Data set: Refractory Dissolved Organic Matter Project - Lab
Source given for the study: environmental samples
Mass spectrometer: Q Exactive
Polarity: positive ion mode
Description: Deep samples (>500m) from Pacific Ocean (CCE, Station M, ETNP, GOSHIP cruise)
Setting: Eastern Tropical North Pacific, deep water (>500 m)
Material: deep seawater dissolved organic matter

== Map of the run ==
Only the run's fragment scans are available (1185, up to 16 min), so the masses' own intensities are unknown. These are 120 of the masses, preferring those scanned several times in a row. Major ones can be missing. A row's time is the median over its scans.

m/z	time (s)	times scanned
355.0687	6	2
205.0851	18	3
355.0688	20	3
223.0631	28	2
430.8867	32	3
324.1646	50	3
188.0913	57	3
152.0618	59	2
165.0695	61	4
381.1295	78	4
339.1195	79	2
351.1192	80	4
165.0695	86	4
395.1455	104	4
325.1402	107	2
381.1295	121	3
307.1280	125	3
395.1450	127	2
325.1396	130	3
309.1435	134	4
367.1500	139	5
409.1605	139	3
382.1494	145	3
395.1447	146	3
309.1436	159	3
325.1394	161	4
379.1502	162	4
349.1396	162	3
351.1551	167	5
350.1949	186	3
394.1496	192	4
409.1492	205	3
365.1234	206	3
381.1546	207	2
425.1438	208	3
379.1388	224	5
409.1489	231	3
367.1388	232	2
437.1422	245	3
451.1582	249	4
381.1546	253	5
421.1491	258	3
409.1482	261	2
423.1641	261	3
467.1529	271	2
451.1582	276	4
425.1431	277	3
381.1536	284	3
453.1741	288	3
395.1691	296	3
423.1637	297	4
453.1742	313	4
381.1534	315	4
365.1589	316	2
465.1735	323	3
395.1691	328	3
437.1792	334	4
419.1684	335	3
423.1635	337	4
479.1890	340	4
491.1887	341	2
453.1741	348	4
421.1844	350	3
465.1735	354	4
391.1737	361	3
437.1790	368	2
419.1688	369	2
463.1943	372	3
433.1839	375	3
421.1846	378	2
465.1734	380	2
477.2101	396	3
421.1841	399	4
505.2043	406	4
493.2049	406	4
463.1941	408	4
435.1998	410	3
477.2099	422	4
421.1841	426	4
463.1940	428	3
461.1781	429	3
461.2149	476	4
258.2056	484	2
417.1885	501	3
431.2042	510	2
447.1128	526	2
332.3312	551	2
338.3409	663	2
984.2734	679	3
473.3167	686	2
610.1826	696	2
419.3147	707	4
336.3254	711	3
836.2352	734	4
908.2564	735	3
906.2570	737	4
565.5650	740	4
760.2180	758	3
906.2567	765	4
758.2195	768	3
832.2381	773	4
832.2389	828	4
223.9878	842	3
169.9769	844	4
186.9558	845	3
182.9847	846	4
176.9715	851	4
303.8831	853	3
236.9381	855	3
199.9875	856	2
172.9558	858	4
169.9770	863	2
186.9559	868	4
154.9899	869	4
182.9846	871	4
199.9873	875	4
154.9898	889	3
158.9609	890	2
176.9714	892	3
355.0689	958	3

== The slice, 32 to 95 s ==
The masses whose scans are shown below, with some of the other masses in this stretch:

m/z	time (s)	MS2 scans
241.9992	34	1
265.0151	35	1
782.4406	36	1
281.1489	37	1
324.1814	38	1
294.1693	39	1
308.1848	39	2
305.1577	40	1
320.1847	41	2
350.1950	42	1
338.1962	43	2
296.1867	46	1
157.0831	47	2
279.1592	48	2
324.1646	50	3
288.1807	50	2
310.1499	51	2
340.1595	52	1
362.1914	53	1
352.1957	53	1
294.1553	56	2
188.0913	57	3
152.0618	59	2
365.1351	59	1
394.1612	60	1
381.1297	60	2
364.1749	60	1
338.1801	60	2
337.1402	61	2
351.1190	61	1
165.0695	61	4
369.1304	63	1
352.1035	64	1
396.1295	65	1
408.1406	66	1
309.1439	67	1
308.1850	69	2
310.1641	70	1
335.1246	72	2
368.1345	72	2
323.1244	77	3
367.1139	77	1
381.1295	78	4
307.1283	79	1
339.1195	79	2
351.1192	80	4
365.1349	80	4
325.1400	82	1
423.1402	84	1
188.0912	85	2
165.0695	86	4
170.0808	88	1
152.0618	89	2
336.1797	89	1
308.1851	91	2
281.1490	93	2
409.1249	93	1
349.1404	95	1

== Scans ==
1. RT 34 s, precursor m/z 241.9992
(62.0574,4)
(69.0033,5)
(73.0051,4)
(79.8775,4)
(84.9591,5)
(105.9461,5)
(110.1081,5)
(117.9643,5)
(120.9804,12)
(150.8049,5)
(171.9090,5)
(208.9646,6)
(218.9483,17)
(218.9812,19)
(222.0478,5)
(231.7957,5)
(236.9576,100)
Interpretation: Likely inorganic or metal-containing ion. Estimated probability 0.80.

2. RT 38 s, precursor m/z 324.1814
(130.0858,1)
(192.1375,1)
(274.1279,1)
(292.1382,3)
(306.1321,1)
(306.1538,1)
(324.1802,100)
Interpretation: Ion formula probably C17H26NO5+. This scan alone may not settle the call.

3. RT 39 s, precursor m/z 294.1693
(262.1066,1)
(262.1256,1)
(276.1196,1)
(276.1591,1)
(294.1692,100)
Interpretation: Ion formula probably C16H24NO4+. This ion alone may not settle the call.

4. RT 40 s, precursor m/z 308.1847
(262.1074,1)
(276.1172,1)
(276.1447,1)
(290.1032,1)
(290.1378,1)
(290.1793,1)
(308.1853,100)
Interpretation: Ion formula probably C17H26NO4+. This scan alone may not settle the call.

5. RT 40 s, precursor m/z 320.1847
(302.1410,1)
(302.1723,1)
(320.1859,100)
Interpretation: Ion formula probably C18H26NO4+. This scan alone may not settle the call.

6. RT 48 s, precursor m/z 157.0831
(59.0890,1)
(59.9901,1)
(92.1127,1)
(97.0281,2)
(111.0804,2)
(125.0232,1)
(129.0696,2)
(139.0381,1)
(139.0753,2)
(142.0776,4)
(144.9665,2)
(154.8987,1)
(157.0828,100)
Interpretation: Small ions: 97.0281 C5H5O2+. Formula: undetermined. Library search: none.

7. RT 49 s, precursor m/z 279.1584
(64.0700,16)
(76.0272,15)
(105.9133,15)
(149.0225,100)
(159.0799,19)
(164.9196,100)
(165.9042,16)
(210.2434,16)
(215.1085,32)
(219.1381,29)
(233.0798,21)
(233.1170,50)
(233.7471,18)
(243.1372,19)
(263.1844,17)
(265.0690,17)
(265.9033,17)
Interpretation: Likely formula C16H22O4 ([M+H]+, ion C16H23O4+).

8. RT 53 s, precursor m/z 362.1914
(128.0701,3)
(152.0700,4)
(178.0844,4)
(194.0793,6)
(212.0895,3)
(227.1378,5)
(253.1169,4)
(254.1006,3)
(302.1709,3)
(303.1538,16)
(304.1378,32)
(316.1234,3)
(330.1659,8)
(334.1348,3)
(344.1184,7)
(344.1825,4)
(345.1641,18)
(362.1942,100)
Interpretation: Neutral losses: NH3 to 345.1641. Tentative formulas, best first: C15H28N3O7+ 0.84; C16H32N3O2S2+ 0.15. Top candidate: [M+H]+ of C15H27N3O7. If C15H28N3O7+: assigned product ions: 345.1641 C15H25N2O7+, 330.1659 C14H24N3O6+, 304.1378 C13H22NO7+, 303.1538 C13H23N2O6+, 254.1006 C12H16NO5+, 253.1169 C12H17N2O4+, 227.1378 C11H19N2O3+, 152.0700 C8H10NO2+, 128.0701 C6H10NO2+. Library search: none.

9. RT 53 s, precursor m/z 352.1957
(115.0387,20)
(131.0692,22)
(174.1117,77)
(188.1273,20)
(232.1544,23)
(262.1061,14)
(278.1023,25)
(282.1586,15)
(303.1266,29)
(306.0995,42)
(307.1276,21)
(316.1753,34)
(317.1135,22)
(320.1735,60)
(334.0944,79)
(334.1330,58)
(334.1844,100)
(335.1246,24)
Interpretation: Neutral losses: H2O to 334.1844. Small ions: 174.1117 C8H16NO3+, 115.0387 C5H7O3+. Formula: undetermined. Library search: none.

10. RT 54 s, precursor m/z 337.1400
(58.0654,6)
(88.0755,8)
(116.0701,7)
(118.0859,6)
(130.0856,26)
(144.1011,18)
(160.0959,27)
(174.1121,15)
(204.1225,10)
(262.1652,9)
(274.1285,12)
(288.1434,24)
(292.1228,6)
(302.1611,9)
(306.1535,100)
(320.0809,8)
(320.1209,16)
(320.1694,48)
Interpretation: Ion formula probably C16H21N2O6+. This scan alone may not settle the call. Much of the strong signal is not assigned to this ion.

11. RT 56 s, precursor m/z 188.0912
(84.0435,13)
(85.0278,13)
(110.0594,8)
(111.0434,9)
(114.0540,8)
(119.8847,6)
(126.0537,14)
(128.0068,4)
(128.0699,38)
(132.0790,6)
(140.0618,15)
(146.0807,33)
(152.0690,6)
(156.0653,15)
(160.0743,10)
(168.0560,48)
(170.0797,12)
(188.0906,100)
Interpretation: Composition C8H14NO4+; not identified further. Estimated probability 1.00.
Annotated peaks:
  84.0435 = C4H6NO+
  85.0278 = C4H5O2+
  110.0594 = C6H8NO+ (C2H6O3 lost)
  111.0434 = C6H7O2+ (C2H7NO2 lost)
  114.0540 = C5H8NO2+ (C3H6O2 lost)
  126.0537 = C6H8NO2+ (C2H6O2 lost)
  128.0699 = C6H10NO2+ (C2H4O2 lost)
  146.0807 = C6H12NO3+ (C2H2O lost)
  152.0690 = C8H10NO2+ (2 H2O lost)
  156.0653 = C7H10NO3+ (CH4O lost)
  170.0797 = C8H12NO3+ (H2O lost)
  188.0906 = precursor

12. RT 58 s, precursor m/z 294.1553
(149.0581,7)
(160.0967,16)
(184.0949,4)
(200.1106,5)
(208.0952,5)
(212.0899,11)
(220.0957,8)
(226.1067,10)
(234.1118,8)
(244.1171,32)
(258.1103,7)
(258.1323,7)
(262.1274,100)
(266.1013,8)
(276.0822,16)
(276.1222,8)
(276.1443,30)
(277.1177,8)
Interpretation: Ion formula probably C12H24NO7+. This scan alone may not settle the call. Estimated probability 0.74.
Annotated peaks:
  149.0581 = C9H9O2+
  160.0967 = C7H14NO3+
  208.0952 = C11H14NO3+
  212.0899 = C10H14NO4+
  226.1067 = C11H16NO4+
  244.1171 = C11H18NO5+
  258.1323 = C12H20NO5+ (2 H2O lost)
  262.1274 = C11H20NO6+ (CH4O lost)

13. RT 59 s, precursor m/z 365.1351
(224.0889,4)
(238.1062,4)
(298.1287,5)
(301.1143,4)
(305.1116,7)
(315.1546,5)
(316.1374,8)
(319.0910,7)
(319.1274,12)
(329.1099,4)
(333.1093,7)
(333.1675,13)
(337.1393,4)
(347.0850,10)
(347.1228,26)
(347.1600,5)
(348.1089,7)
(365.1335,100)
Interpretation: Neutral losses: NH3 to 348.1089, H2O to 347.1228, CO to 337.1393, CH4O to 333.1093. Formula: undetermined. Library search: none.

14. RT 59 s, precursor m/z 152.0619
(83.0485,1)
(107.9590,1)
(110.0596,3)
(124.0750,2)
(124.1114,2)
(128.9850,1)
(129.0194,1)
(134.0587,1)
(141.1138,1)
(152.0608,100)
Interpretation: Formula: undetermined. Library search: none.

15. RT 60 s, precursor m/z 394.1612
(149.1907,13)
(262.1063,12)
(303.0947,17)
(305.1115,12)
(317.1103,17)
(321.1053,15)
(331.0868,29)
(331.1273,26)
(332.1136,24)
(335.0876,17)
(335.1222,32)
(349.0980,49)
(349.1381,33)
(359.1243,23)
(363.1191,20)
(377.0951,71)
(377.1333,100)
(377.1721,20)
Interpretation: Neutral losses: NH3 to 377.1333, CH5N to 363.1191, H2O + NH3 to 359.1243, CH3NO to 349.1381. Formula: undetermined. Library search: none.

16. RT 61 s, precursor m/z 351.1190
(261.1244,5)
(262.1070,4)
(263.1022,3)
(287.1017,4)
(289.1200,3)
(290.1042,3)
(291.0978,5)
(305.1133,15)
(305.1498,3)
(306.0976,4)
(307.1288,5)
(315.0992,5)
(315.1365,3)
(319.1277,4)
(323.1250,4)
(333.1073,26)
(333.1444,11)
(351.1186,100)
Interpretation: Neutral losses: H2O to 333.1073, CO2 to 307.1288, CH2O2 to 305.1133, C2H4O2 to 291.0978. Formula: undetermined. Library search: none.

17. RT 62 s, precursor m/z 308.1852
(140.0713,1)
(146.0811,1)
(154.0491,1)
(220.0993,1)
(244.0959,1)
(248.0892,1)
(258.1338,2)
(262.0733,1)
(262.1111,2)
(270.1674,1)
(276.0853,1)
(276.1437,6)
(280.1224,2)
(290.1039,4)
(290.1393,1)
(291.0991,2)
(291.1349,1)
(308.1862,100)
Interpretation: Probably not a sample metabolite as such: calcium adduct ion, CaC12H29N4ONa+. Estimated probability 0.60.

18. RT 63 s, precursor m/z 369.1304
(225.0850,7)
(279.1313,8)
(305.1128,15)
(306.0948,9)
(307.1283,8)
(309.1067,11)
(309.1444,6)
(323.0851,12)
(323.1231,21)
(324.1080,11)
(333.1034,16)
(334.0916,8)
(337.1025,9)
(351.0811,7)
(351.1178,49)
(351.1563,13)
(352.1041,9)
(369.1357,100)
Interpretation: Neutral losses: CH4O to 337.1025, CH3NO to 324.1080, CH2O2 to 323.1231, CH2O2 + H2O to 305.1128. Formula: undetermined. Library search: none.

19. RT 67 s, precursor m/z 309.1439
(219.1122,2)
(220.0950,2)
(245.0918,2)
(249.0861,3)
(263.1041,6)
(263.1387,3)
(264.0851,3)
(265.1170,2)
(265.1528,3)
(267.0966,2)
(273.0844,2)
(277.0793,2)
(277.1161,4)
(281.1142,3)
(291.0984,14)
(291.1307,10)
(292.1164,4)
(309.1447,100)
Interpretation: Likely formula C15H20N2O5 ([M+H]+, ion C15H21N2O5+).

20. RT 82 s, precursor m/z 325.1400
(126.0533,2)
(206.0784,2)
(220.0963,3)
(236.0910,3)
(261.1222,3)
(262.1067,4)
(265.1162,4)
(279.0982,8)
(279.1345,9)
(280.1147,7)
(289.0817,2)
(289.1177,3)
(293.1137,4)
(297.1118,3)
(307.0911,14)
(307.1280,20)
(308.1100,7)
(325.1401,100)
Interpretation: Neutral losses: H2O to 307.1280, CH4O to 293.1137, CH2O2 to 279.1345, C2H6O to 279.0982. Formula: undetermined. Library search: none.

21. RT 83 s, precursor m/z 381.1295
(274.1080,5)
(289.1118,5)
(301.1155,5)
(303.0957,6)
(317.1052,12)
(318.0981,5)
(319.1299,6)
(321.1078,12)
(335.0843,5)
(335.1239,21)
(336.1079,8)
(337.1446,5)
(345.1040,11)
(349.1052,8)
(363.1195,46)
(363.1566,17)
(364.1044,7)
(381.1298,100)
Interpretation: Likely metal adduct ion. Estimated probability 0.64.

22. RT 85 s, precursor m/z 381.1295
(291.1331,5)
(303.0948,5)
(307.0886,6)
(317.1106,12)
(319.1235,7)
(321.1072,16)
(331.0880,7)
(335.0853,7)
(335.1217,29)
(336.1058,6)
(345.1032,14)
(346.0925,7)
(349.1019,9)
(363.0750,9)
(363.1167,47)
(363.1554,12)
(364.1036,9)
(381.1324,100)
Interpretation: Likely metal adduct ion. Estimated probability 0.64.

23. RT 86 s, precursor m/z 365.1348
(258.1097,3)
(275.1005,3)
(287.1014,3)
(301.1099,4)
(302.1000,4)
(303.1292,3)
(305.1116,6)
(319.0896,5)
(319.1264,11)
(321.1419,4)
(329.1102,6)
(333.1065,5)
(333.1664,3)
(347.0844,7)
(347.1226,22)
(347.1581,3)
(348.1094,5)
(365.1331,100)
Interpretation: Likely metal adduct ion. Estimated probability 0.54.

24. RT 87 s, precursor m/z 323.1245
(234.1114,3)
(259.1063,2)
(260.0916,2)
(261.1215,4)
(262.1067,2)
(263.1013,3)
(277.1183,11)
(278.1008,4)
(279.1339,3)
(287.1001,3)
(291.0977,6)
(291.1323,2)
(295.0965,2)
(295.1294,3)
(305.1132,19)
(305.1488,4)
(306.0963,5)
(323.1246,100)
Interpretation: Neutral losses: NH3 to 306.0963, H2O to 305.1132, CH4O to 291.0977, CH2O2 to 277.1183. Tentative formulas, best first: C15H19N2O6+ 0.47. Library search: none.

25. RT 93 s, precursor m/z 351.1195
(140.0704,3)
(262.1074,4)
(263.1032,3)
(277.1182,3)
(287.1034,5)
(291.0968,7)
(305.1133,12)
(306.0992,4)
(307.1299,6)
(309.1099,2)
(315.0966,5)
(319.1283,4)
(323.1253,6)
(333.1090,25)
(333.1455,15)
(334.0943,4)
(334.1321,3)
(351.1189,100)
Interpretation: Neutral losses: H2O to 333.1090, CO2 to 307.1299, CH2O2 to 305.1133, C2H4O2 to 291.0968. Small ions: 140.0704 C7H10NO2+. Formula: undetermined. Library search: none.

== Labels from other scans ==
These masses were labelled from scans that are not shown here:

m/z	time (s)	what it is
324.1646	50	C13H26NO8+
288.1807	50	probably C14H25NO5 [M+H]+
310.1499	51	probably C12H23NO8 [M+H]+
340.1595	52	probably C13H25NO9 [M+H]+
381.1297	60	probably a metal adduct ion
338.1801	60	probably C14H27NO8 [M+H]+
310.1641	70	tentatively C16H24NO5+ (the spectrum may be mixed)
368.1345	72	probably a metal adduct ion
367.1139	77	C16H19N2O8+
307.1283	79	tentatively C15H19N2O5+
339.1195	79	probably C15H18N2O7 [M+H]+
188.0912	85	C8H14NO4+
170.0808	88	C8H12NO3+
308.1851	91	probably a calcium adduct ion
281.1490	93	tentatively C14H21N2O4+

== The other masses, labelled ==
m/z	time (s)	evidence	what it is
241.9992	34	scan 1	probably an inorganic or metal-containing ion
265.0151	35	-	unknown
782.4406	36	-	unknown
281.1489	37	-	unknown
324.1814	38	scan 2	tentatively C17H26NO5+
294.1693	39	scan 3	tentatively C16H24NO4+
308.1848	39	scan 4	tentatively C17H26NO4+
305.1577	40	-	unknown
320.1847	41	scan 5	tentatively C18H26NO4+
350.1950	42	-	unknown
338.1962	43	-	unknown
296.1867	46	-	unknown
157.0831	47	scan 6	unknown
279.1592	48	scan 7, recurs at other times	probably C16H22O4 [M+H]+ (perhaps background, or a peak's tail)
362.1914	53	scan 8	unknown
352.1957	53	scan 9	unknown
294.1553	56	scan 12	tentatively C12H24NO7+
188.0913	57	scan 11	C8H14NO4+
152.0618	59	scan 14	unknown
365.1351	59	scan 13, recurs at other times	unknown (perhaps background, or a peak's tail)
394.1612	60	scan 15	unknown
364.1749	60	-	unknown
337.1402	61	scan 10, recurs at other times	tentatively C16H21N2O6+ (the spectrum may be mixed) (perhaps background, or a peak's tail)
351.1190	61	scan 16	unknown
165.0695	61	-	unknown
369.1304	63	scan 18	unknown
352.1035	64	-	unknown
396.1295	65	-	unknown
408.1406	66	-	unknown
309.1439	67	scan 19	probably C15H20N2O5 [M+H]+
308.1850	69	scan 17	probably a calcium adduct ion
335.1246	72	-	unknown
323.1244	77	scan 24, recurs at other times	unknown (perhaps background, or a peak's tail)
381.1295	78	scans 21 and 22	probably a metal adduct ion
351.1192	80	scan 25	unknown
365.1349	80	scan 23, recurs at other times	probably a metal adduct ion (perhaps background, or a peak's tail)
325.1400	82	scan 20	unknown
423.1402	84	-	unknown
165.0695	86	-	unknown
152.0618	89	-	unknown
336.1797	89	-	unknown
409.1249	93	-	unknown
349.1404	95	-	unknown